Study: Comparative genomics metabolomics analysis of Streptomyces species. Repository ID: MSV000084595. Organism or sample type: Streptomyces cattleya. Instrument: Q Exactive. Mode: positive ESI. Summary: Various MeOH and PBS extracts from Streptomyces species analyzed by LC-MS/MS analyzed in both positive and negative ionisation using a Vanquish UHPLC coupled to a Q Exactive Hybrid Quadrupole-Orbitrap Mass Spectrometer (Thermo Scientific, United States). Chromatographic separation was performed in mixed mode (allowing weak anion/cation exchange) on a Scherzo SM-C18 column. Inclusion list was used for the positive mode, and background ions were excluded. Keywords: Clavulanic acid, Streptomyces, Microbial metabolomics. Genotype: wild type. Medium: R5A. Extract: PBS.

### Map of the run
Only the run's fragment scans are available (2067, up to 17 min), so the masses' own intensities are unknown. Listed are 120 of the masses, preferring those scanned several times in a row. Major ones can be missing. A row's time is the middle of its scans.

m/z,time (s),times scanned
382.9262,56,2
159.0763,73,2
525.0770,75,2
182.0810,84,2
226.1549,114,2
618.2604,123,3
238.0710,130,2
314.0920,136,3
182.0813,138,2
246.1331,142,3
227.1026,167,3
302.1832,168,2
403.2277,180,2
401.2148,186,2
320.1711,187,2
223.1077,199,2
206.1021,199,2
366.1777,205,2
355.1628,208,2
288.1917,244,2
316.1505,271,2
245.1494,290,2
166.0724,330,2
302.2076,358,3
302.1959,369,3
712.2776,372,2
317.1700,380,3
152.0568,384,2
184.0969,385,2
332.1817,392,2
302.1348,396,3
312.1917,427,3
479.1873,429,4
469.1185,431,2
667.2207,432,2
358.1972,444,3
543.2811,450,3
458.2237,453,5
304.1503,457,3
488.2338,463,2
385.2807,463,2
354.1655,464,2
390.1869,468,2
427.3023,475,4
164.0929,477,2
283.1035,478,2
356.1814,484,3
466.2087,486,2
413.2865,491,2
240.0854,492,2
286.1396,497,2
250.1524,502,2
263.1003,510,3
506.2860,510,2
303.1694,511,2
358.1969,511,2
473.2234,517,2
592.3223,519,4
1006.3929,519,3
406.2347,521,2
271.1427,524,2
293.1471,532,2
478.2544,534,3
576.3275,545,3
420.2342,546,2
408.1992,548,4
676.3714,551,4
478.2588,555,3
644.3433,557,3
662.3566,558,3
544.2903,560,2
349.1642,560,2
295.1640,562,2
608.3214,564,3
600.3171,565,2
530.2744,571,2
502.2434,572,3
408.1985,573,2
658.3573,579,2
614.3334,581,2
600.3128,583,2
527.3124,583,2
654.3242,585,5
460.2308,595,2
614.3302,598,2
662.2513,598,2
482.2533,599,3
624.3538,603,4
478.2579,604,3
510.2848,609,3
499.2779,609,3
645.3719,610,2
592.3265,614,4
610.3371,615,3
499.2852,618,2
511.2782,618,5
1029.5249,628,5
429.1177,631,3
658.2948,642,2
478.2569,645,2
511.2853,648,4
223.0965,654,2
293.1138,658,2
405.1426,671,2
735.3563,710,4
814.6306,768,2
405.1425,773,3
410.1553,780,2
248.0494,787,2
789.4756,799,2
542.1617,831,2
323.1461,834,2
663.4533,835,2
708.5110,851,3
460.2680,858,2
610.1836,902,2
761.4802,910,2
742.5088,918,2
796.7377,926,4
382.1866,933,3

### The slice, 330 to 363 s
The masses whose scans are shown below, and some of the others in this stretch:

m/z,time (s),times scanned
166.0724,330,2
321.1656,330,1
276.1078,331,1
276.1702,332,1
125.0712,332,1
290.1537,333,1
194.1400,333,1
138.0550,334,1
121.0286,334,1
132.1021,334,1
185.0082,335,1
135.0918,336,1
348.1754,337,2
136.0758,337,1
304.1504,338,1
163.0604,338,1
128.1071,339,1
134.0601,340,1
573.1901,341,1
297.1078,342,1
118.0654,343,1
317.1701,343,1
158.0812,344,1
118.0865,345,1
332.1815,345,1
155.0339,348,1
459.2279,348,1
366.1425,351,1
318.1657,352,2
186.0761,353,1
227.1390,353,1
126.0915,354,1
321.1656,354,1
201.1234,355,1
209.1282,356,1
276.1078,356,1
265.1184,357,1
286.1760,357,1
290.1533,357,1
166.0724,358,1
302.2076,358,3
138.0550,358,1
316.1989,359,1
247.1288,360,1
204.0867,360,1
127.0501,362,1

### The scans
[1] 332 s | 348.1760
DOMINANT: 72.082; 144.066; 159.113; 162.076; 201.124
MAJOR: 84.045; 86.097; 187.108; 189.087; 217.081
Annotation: C14H26N3O7+; most likely C14H25N3O7 as [M+H]+. No structure assigned. Estimated probability 0.96.
Peaks:
72.082 C4H10N+
84.045 C4H6NO+
86.097 C5H12N+
144.066 C6H10NO3+
159.113 C7H15N2O2+ (C7H11NO5 lost)
162.076 C6H12NO4+ (C8H14N2O3 lost)
187.108 C8H15N2O3+ (C6H11NO4 lost)
189.087 C7H13N2O4+ (C7H13NO3 lost)
201.124 C9H17N2O3+ (C5H9NO4 lost)
217.081 C8H13N2O5+ (C6H13NO2 lost)

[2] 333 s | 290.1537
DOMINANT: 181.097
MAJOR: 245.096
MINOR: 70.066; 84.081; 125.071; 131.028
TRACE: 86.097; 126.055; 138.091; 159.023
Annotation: Tentative composition C12H24N3O3S+. Estimated probability 0.62.
Peaks:
70.066 C4H8N+
84.081 C5H10N+
86.097 C5H12N+
125.071 C6H9N2O+ (C6H15NO2S lost)
131.028 C4H7N2OS+ (C8H17NO2 lost)
159.023 C5H7N2O2S+ (C7H17NO lost)
181.097 C9H13N2O2+
245.096 C10H17N2O3S+ (C2H7N lost)

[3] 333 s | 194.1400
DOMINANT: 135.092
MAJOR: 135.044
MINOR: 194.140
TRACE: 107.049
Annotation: C9H16N5+; most likely C9H15N5 as [M+H]+. No structure assigned. Estimated probability 0.92.
Peaks:
135.092 C8H11N2+ (CH5N3 lost)
194.140 precursor

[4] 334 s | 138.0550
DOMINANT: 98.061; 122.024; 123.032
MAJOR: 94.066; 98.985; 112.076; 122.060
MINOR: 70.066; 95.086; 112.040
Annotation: The ion is C7H8NO2+. Estimated probability 0.94.
Peaks:
94.066 C6H8N+ (CO2 lost)
112.040 C5H6NO2+ (C2H2 lost)
122.024 C6H4NO2+ (CH4 lost)
123.032 C6H5NO2+•

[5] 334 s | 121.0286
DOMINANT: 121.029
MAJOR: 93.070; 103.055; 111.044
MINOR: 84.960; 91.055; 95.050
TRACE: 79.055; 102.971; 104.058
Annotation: The ion is C7H5O2+. A better scan would help confirm this.

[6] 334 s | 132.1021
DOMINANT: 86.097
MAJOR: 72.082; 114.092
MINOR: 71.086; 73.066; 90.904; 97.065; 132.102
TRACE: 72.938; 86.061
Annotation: The ion is C6H14NO2+. May be an in-source fragment. Estimated probability 1.00.
Peaks:
71.086 C5H11+ (CH3NO2 lost)
72.082 C4H10N+ (C2H4O2 lost)
73.066 C4H9O+ (C2H5NO lost)
86.097 C5H12N+ (CH2O2 lost)
97.065 C6H9O+ (H2O + NH3 lost)
114.092 C6H12NO+ (H2O lost)
132.102 precursor

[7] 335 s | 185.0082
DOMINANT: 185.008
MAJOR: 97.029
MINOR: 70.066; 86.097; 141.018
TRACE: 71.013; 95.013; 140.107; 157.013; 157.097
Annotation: Losses from the precursor: CO2 to 141.018. Small ions: 97.029 C5H5O2+, 95.013 C5H3O2+, 71.013 C3H3O2+.

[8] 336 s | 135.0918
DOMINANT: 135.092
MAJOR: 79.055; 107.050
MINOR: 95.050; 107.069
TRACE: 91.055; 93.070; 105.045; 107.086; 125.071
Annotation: The ion is C8H11N2+. Another ion of the same compound would help confirm this.

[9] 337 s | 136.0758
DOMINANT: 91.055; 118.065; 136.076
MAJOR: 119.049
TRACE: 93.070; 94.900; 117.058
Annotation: The ion is C8H10NO+. Estimated probability 1.00.
Peaks:
91.055 C7H7+ (CH3NO lost)
118.065 C8H8N+ (H2O lost)
119.049 C8H7O+ (NH3 lost)
136.076 precursor

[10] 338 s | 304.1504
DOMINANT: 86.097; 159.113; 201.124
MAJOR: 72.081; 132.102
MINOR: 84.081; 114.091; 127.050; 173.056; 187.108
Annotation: C12H22N3O6+; most likely C12H21N3O6 as [M+H]+. No structure assigned. Estimated probability 0.94.
Ranked candidates for C12H21N3O6 [M+H]+:
Asp-Gly-Ile, CCC(C)C(NC(=O)CNC(=O)C(N)CC(=O)O)C(=O)O 0.06
Asp-Gly-Leu, CC(C)CC(NC(=O)CNC(=O)C(N)CC(=O)O)C(=O)O 0.05
not listed 0.89
Peaks:
72.081 C4H10N+
84.081 C5H10N+
86.097 C5H12N+
114.091 C6H12NO+ (C6H10N2O5 lost)
127.050 C5H7N2O2+ (C7H15NO4 lost)
132.102 C6H14NO2+ (C6H8N2O4 lost)
159.113 C7H15N2O2+ (C5H7NO4 lost)
173.056 C6H9N2O4+ (C6H13NO2 lost)
187.108 C8H15N2O3+ (C4H7NO3 lost)
201.124 C9H17N2O3+ (C3H5NO3 lost)

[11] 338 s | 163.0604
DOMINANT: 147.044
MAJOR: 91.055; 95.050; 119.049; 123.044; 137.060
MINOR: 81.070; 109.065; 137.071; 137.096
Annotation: Tentative composition C6H11O5+. A better scan would help confirm this. Some main peaks are unassigned, so the spectrum may be mixed.

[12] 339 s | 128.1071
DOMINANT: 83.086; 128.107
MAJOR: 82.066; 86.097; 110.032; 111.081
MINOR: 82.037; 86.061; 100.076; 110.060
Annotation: C7H14NO+; most likely C7H13NO as [M+H]+. No structure assigned. Estimated probability 0.77.
Peaks:
82.066 C5H8N+ (C2H6O lost)
83.086 C6H11+ (CH3NO lost)
86.061 C4H8NO+ (C3H6 lost)
86.097 C5H12N+ (C2H2O lost)
100.076 C5H10NO+ (C2H4 lost)
111.081 C7H11O+ (NH3 lost)
128.107 precursor

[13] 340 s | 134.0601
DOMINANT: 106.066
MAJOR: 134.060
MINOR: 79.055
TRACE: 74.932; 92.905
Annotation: C8H8NO+; most likely C8H7NO as [M+H]+. No structure assigned. Estimated probability 0.87.
Ranked candidates for C8H7NO [M+H]+:
2-Oxindole, O=C1Cc2ccccc2N1 0.43
not listed 0.57
Peaks:
79.055 C6H7+ (C2HNO lost)
106.066 C7H8N+ (CO lost)
134.060 precursor

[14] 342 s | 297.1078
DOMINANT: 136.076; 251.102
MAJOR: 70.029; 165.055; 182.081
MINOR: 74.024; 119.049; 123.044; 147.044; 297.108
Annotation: [M+H]+ of C13H16N2O6; best candidate, uncertain: NC(CC(=O)NC(Cc1ccc(O)cc1)C(=O)O)C(=O)O. Estimated probability 0.61.
Ranked candidates for C13H16N2O6 [M+H]+:
NC(CC(=O)NC(Cc1ccc(O)cc1)C(=O)O)C(=O)O 0.61
Aspartyltyrosine, NC(CC(=O)O)C(=O)NC(Cc1ccc(O)cc1)C(=O)O 0.09
not listed 0.30
Peaks:
70.029 C3H4NO+
74.024 C2H4NO2+
119.049 C8H7O+ (C5H10N2O5 lost)
123.044 C7H7O2+ (C6H10N2O4 lost)
136.076 C8H10NO+ (C5H7NO5 lost)
147.044 C9H7O2+ (C4H10N2O4 lost)
165.055 C9H9O3+ (C4H8N2O3 lost)
182.081 C9H12NO3+ (C4H5NO3 lost)
251.102 C12H15N2O4+ (CH2O2 lost)
297.108 precursor

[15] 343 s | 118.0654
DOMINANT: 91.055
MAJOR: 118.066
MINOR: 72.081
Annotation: The ion is C8H8N+. Estimated probability 0.98.
Peaks:
91.055 C7H7+ (HCN lost)
118.066 precursor

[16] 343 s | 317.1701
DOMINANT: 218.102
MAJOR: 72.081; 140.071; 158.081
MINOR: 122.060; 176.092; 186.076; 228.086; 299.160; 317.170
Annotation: Tentative composition C14H25N2O6+. Estimated probability 0.51.
Peaks:
72.081 C4H10N+
122.060 C7H8NO+ (C7H17NO5 lost)
140.071 C7H10NO2+ (C7H15NO4 lost)
158.081 C7H12NO3+ (C7H13NO3 lost)
176.092 C7H14NO4+ (C7H11NO2 lost)
186.076 C8H12NO4+ (C6H13NO2 lost)
218.102 C9H16NO5+ (C5H9NO lost)
228.086 C10H14NO5+ (C4H11NO lost)
299.160 C14H23N2O5+ (H2O lost)
317.170 precursor

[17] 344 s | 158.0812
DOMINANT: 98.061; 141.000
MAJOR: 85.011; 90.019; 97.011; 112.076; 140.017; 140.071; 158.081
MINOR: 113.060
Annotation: The ion is C7H12NO3+.

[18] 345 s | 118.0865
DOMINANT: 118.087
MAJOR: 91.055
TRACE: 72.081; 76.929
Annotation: Tentative composition C5H12NO2+.

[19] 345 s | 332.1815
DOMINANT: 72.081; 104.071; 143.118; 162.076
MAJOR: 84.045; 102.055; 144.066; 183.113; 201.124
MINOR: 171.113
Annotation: C14H26N3O6+; most likely C14H25N3O6 as [M+H]+. No structure assigned. Estimated probability 0.93.
Peaks:
72.081 C4H10N+
84.045 C4H6NO+
102.055 C4H8NO2+
104.071 C4H10NO2+
143.118 C7H15N2O+ (C7H11NO5 lost)
144.066 C6H10NO3+ (C8H16N2O3 lost)
162.076 C6H12NO4+ (C8H14N2O2 lost)
171.113 C8H15N2O2+ (C6H11NO4 lost)
183.113 C9H15N2O2+ (C5H11NO4 lost)
201.124 C9H17N2O3+ (C5H9NO3 lost)

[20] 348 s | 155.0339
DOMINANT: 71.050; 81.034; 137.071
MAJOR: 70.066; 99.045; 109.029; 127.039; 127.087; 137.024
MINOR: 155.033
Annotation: Losses from the precursor: H2O to 137.024, CO to 127.039, CH2O2 to 109.029, C2H2O3 to 81.034. Small ions: 127.039 C6H7O3+, 109.029 C6H5O2+, 99.045 C5H7O2+, 81.034 C5H5O+, 71.050 C4H7O+.

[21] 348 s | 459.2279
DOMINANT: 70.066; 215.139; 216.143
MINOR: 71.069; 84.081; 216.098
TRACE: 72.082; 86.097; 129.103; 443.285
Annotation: Small ions: 84.081 C5H10N+, 70.066 C4H8N+.

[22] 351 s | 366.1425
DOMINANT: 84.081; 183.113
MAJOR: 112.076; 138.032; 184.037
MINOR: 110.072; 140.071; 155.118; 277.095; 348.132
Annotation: Losses from the precursor: H2O to 348.132. Formula candidates: C13H25N3O7P+ 0.62; C18H21N3NaO4+ 0.11. If right, neutral C13H24N3O7P, [M+H]+. If C13H25N3O7P+: assigned product ions: 348.132 C13H23N3O6P+, 277.095 C10H18N2O5P+, 184.037 C4H11NO5P+, 183.113 C9H15N2O2+, 155.118 C8H15N2O+, 140.071 C7H10NO2+, 138.032 C3H9NO3P+, 112.076 C6H10NO+, 110.072 C5H8N3+, 84.081 C5H10N+.

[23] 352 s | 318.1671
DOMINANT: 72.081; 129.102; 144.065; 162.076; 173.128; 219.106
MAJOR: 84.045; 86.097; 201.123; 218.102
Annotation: C13H24N3O6+; most likely C13H23N3O6 as [M+H]+. No structure assigned. A better scan would help confirm this. Estimated probability 0.84.
Peaks:
72.081 C4H10N+
84.045 C4H6NO+
86.097 C5H12N+
129.102 C6H13N2O+ (C7H11NO5 lost)
144.065 C6H10NO3+ (C7H14N2O3 lost)
162.076 C6H12NO4+ (C7H12N2O2 lost)
173.128 C8H17N2O2+ (C5H7NO4 lost)
201.123 C9H17N2O3+ (C4H7NO3 lost)
218.102 C9H16NO5+ (C4H8N2O lost)

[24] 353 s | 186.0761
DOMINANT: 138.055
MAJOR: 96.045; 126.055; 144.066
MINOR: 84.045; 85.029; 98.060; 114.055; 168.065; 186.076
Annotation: The ion is C8H12NO4+. Estimated probability 1.00.
Peaks:
84.045 C4H6NO+ (C4H6O3 lost)
85.029 C4H5O2+ (C4H7NO2 lost)
96.045 C5H6NO+ (C3H6O3 lost)
98.060 C5H8NO+ (C3H4O3 lost)
114.055 C5H8NO2+ (C3H4O2 lost)
126.055 C6H8NO2+ (C2H4O2 lost)
138.055 C7H8NO2+ (CH4O2 lost)
144.066 C6H10NO3+ (C2H2O lost)
168.065 C8H10NO3+ (H2O lost)
186.076 precursor

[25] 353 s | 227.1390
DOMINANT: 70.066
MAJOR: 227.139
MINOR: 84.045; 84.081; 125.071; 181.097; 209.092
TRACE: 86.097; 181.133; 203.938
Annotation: C11H19N2O3+; most likely C11H18N2O3 as [M+H]+. No structure assigned. Estimated probability 0.90.
Peaks:
70.066 C4H8N+ (C7H11NO3 lost)
84.045 C4H6NO+ (C7H13NO2 lost)
84.081 C5H10N+ (C6H9NO3 lost)
86.097 C5H12N+ (C6H7NO3 lost)
125.071 C6H9N2O+ (C5H10O2 lost)
181.097 C9H13N2O2+ (C2H6O lost)
227.139 precursor

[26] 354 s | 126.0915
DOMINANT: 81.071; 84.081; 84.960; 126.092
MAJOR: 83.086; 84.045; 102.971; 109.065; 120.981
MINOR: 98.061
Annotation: C7H12NO+; most likely C7H11NO as [M+H]+. No structure assigned. Estimated probability 0.81.
Peaks:
81.071 C6H9+ (CH3NO lost)
83.086 C6H11+ (HNCO lost)
84.045 C4H6NO+ (C3H6 lost)
84.081 C5H10N+ (C2H2O lost)
98.061 C5H8NO+ (C2H4 lost)
109.065 C7H9O+ (NH3 lost)
126.092 precursor

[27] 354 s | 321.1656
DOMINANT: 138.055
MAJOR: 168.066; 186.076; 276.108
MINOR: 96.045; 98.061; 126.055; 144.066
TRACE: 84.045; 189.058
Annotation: The ion is C13H25N2O7+. Estimated probability 1.00.
Peaks:
96.045 C5H6NO+
98.061 C5H8NO+
126.055 C6H8NO2+ (C7H17NO5 lost)
138.055 C7H8NO2+
144.066 C6H10NO3+ (C7H15NO4 lost)
168.066 C8H10NO3+
186.076 C8H12NO4+ (C5H13NO3 lost)
276.108 C11H18NO7+ (C2H7N lost)

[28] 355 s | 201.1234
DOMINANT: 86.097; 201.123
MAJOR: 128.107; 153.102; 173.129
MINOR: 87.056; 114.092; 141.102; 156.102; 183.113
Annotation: The ion is C9H17N2O3+. May be an in-source fragment. Estimated probability 1.00.
Peaks:
86.097 C5H12N+ (C4H5NO3 lost)
87.056 C3H7N2O+ (C6H10O2 lost)
114.092 C6H12NO+ (C3H5NO2 lost)
128.107 C7H14NO+ (C2H3NO2 lost)
141.102 C7H13N2O+ (C2H4O2 lost)
153.102 C8H13N2O+ (CH4O2 lost)
156.102 C8H14NO2+ (CH3NO lost)
173.129 C8H17N2O2+ (CO lost)
183.113 C9H15N2O2+ (H2O lost)
201.123 precursor

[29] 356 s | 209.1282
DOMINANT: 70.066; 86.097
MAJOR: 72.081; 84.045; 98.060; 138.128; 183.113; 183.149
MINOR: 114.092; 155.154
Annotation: The ion is C11H17N2O2+. Estimated probability 0.99.
Peaks:
70.066 C4H8N+ (C7H9NO2 lost)
72.081 C4H10N+ (C7H7NO2 lost)
84.045 C4H6NO+ (C7H11NO lost)
86.097 C5H12N+ (C6H5NO2 lost)
98.060 C5H8NO+ (C6H9NO lost)
114.092 C6H12NO+ (C5H5NO lost)
138.128 C9H16N+ (C2HNO2 lost)
183.113 C9H15N2O2+ (C2H2 lost)

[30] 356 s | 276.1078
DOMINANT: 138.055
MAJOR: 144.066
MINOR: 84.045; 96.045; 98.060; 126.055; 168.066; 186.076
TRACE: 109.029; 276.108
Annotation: The ion is C11H18NO7+. Estimated probability 1.00. Likely class: Organooxygen compounds.
Peaks:
84.045 C4H6NO+ (C7H12O6 lost)
96.045 C5H6NO+ (C6H12O6 lost)
98.060 C5H8NO+ (C6H10O6 lost)
126.055 C6H8NO2+ (C5H10O5 lost)
138.055 C7H8NO2+ (C4H10O5 lost)
144.066 C6H10NO3+ (C5H8O4 lost)
168.066 C8H10NO3+ (C3H8O4 lost)
186.076 C8H12NO4+ (C3H6O3 lost)
276.108 precursor

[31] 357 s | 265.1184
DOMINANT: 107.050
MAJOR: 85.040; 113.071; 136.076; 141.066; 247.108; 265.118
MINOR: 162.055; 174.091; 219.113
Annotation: [M+H]+ of C13H16N2O4; a weak lead is CC(O)C1NC(=O)C(Cc2ccc(O)cc2)NC1=O or something close to it. Estimated probability 0.59.
Peaks:
85.040 C3H5N2O+ (C10H12O3 lost)
107.050 C7H7O+ (C6H10N2O3 lost)
113.071 C5H9N2O+ (C8H8O3 lost)
136.076 C8H10NO+ (C5H7NO3 lost)
141.066 C6H9N2O2+ (C7H8O2 lost)
162.055 C9H8NO2+ (C4H9NO2 lost)
174.091 C11H12NO+ (C2H5NO3 lost)
219.113 C12H15N2O2+ (CH2O2 lost)
247.108 C13H15N2O3+ (H2O lost)
265.118 precursor

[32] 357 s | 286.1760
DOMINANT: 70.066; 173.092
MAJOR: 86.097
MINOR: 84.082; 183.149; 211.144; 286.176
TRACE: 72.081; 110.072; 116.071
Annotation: [M+H]+ of C13H23N3O4; a weak lead is Ile-Pro-Gly, CCC(C)C(N)C(=O)N1CCCC1C(=O)NCC(=O)O or something close to it. Estimated probability 0.51.
Peaks:
70.066 C4H8N+
84.082 C5H10N+
86.097 C5H12N+
173.092 C7H13N2O3+ (C6H11NO lost)
183.149 C10H19N2O+ (C3H5NO3 lost)
211.144 C11H19N2O2+ (C2H5NO2 lost)
286.176 precursor

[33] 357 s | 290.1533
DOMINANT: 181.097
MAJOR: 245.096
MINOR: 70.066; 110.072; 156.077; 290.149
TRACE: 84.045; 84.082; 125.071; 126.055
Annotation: Tentative composition C12H24N3O3S+. Estimated probability 0.62.
Peaks:
70.066 C4H8N+
110.072 C5H8N3+ (C7H16O3S lost)
156.077 C6H10N3O2+ (C6H14OS lost)
181.097 C9H13N2O2+
245.096 C10H17N2O3S+ (C2H7N lost)

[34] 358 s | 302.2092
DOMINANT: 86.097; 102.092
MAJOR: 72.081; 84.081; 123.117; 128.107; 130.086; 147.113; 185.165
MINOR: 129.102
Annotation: Small ions: 147.113 C6H15N2O2+, 130.086 C6H12NO2+, 129.102 C6H13N2O+, 128.107 C7H14NO+, 123.117 C9H15+, 102.092 C5H12NO+, 86.097 C5H12N+, 84.081 C5H10N+, 72.081 C4H10N+.

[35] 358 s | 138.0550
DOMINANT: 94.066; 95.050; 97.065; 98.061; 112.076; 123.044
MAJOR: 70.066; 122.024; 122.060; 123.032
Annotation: The ion is C7H8NO2+. Estimated probability 0.97.
Peaks:
94.066 C6H8N+ (CO2 lost)
95.050 C6H7O+ (HNCO lost)
122.024 C6H4NO2+ (CH4 lost)
123.032 C6H5NO2+•

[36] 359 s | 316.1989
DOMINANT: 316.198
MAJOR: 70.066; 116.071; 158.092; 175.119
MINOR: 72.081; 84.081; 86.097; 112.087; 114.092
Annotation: Level 3: related to the [M+H]+ ion of Arg-C5:0, CCCCC(=O)NC(CCCNC(=N)N)C(=O)O, with +C2H3NO (+57.0215 Da). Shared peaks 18, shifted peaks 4. Ion C13H26N5O4+, neutral C13H25N5O4. The scaffold is a hypothesis.
Peaks:
70.066 C4H8N+
72.081 C4H10N+
84.081 C5H10N+
112.087 C5H10N3+
114.092 C6H12NO+
116.071 C5H10NO2+
158.092 C6H12N3O2+ (C7H14N2O2 lost)
175.119 C6H15N4O2+ (C7H11NO2 lost)
316.198 precursor

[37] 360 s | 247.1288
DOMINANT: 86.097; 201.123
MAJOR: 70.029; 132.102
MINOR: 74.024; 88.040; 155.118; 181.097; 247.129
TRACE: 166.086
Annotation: C10H19N2O5+; most likely C10H18N2O5 as [M+H]+. No structure assigned. Estimated probability 0.98.
Ranked candidates for C10H18N2O5 [M+H]+:
beta-Aspartylleucine, CC(C)CC(NC(=O)CC(N)C(=O)O)C(=O)O 0.25
Asp-Ile, CCC(C)C(NC(=O)C(N)CC(=O)O)C(=O)O 0.03
not listed 0.72
Peaks:
70.029 C3H4NO+ (C7H15NO4 lost)
74.024 C2H4NO2+ (C8H15NO3 lost)
86.097 C5H12N+ (C5H7NO5 lost)
88.040 C3H6NO2+ (C7H13NO3 lost)
132.102 C6H14NO2+ (C4H5NO3 lost)
155.118 C8H15N2O+ (C2H4O4 lost)
166.086 C9H12NO2+
181.097 C9H13N2O2+
201.123 C9H17N2O3+ (CH2O2 lost)
247.129 precursor

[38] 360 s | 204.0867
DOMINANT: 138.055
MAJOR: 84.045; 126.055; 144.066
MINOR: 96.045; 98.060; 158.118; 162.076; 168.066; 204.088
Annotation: The ion is C8H14NO5+. Estimated probability 1.00.
Peaks:
84.045 C4H6NO+ (C4H8O4 lost)
96.045 C5H6NO+ (C3H8O4 lost)
98.060 C5H8NO+ (C3H6O4 lost)
126.055 C6H8NO2+ (C2H6O3 lost)
138.055 C7H8NO2+
144.066 C6H10NO3+ (C2H4O2 lost)
162.076 C6H12NO4+ (C2H2O lost)
168.066 C8H10NO3+ (2 H2O lost)
204.088 precursor

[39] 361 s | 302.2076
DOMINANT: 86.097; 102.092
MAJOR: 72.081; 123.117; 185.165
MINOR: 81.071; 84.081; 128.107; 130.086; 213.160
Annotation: C14H28N3O4+; most likely C14H27N3O4 as [M+H]+. No structure assigned. Estimated probability 0.98.
Peaks:
72.081 C4H10N+
81.071 C6H9+
84.081 C5H10N+
86.097 C5H12N+
102.092 C5H12NO+
123.117 C9H15+ (C5H13N3O4 lost)
128.107 C7H14NO+ (C7H14N2O3 lost)
130.086 C6H12NO2+ (C8H16N2O2 lost)
185.165 C10H21N2O+ (C4H7NO3 lost)
213.160 C11H21N2O2+ (C3H7NO2 lost)

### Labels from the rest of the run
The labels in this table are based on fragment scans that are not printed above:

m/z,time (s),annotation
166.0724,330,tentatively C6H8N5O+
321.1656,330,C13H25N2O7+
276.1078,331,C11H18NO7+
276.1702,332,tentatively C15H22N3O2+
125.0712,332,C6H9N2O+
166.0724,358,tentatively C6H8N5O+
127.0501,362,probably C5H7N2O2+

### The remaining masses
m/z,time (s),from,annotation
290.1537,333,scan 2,tentatively C12H24N3O3S+
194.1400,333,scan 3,probably C9H15N5 [M+H]+
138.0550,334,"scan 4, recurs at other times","C7H8NO2+ (perhaps background, or a peak's tail)"
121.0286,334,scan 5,probably C7H5O2+
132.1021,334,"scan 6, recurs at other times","C6H14NO2+ (perhaps background, or a peak's tail)"
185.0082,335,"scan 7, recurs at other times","no label (perhaps background, or a peak's tail)"
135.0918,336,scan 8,probably C8H11N2+
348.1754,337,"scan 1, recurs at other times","probably C14H25N3O7 [M+H]+ (perhaps background, or a peak's tail)"
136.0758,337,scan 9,C8H10NO+
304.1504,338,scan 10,probably C12H21N3O6 [M+H]+
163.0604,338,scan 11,tentatively C6H11O5+ (the spectrum may be mixed)
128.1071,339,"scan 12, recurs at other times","probably C7H13NO [M+H]+ (perhaps background, or a peak's tail)"
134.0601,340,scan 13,probably C8H7NO [M+H]+
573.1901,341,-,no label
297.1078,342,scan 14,"tentatively NC(CC(=O)NC(Cc1ccc(O)cc1)C(=O)O)C(=O)O, C13H16N2O6 [M+H]+"
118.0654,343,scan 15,C8H8N+
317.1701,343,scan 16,tentatively C14H25N2O6+
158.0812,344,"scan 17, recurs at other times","probably C7H12NO3+ (perhaps background, or a peak's tail)"
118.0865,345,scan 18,tentatively C5H12NO2+
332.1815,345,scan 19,probably C14H25N3O6 [M+H]+
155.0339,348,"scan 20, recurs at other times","no label (perhaps background, or a peak's tail)"
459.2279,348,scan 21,no label
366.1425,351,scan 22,no label
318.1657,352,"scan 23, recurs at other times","probably C13H23N3O6 [M+H]+ (perhaps background, or a peak's tail)"
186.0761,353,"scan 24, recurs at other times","C8H12NO4+ (perhaps background, or a peak's tail)"
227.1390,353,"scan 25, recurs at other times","probably C11H18N2O3 [M+H]+ (perhaps background, or a peak's tail)"
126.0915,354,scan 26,probably C7H11NO [M+H]+
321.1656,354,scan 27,C13H25N2O7+
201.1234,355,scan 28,C9H17N2O3+
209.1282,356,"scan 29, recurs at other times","C11H17N2O2+ (perhaps background, or a peak's tail)"
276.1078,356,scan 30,C11H18NO7+
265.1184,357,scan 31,"tentatively CC(O)C1NC(=O)C(Cc2ccc(O)cc2)NC1=O or an isomer, C13H16N2O4 [M+H]+"
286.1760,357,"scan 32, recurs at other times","tentatively Ile-Pro-Gly or an isomer, C13H23N3O4 [M+H]+ (perhaps background, or a peak's tail)"
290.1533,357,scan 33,tentatively C12H24N3O3S+
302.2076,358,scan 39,probably C14H27N3O4 [M+H]+
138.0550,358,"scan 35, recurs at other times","C7H8NO2+ (perhaps background, or a peak's tail)"
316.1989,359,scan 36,probably C13H25N5O4 [M+H]+
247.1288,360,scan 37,probably C10H18N2O5 [M+H]+
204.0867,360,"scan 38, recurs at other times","C8H14NO5+ (perhaps background, or a peak's tail)"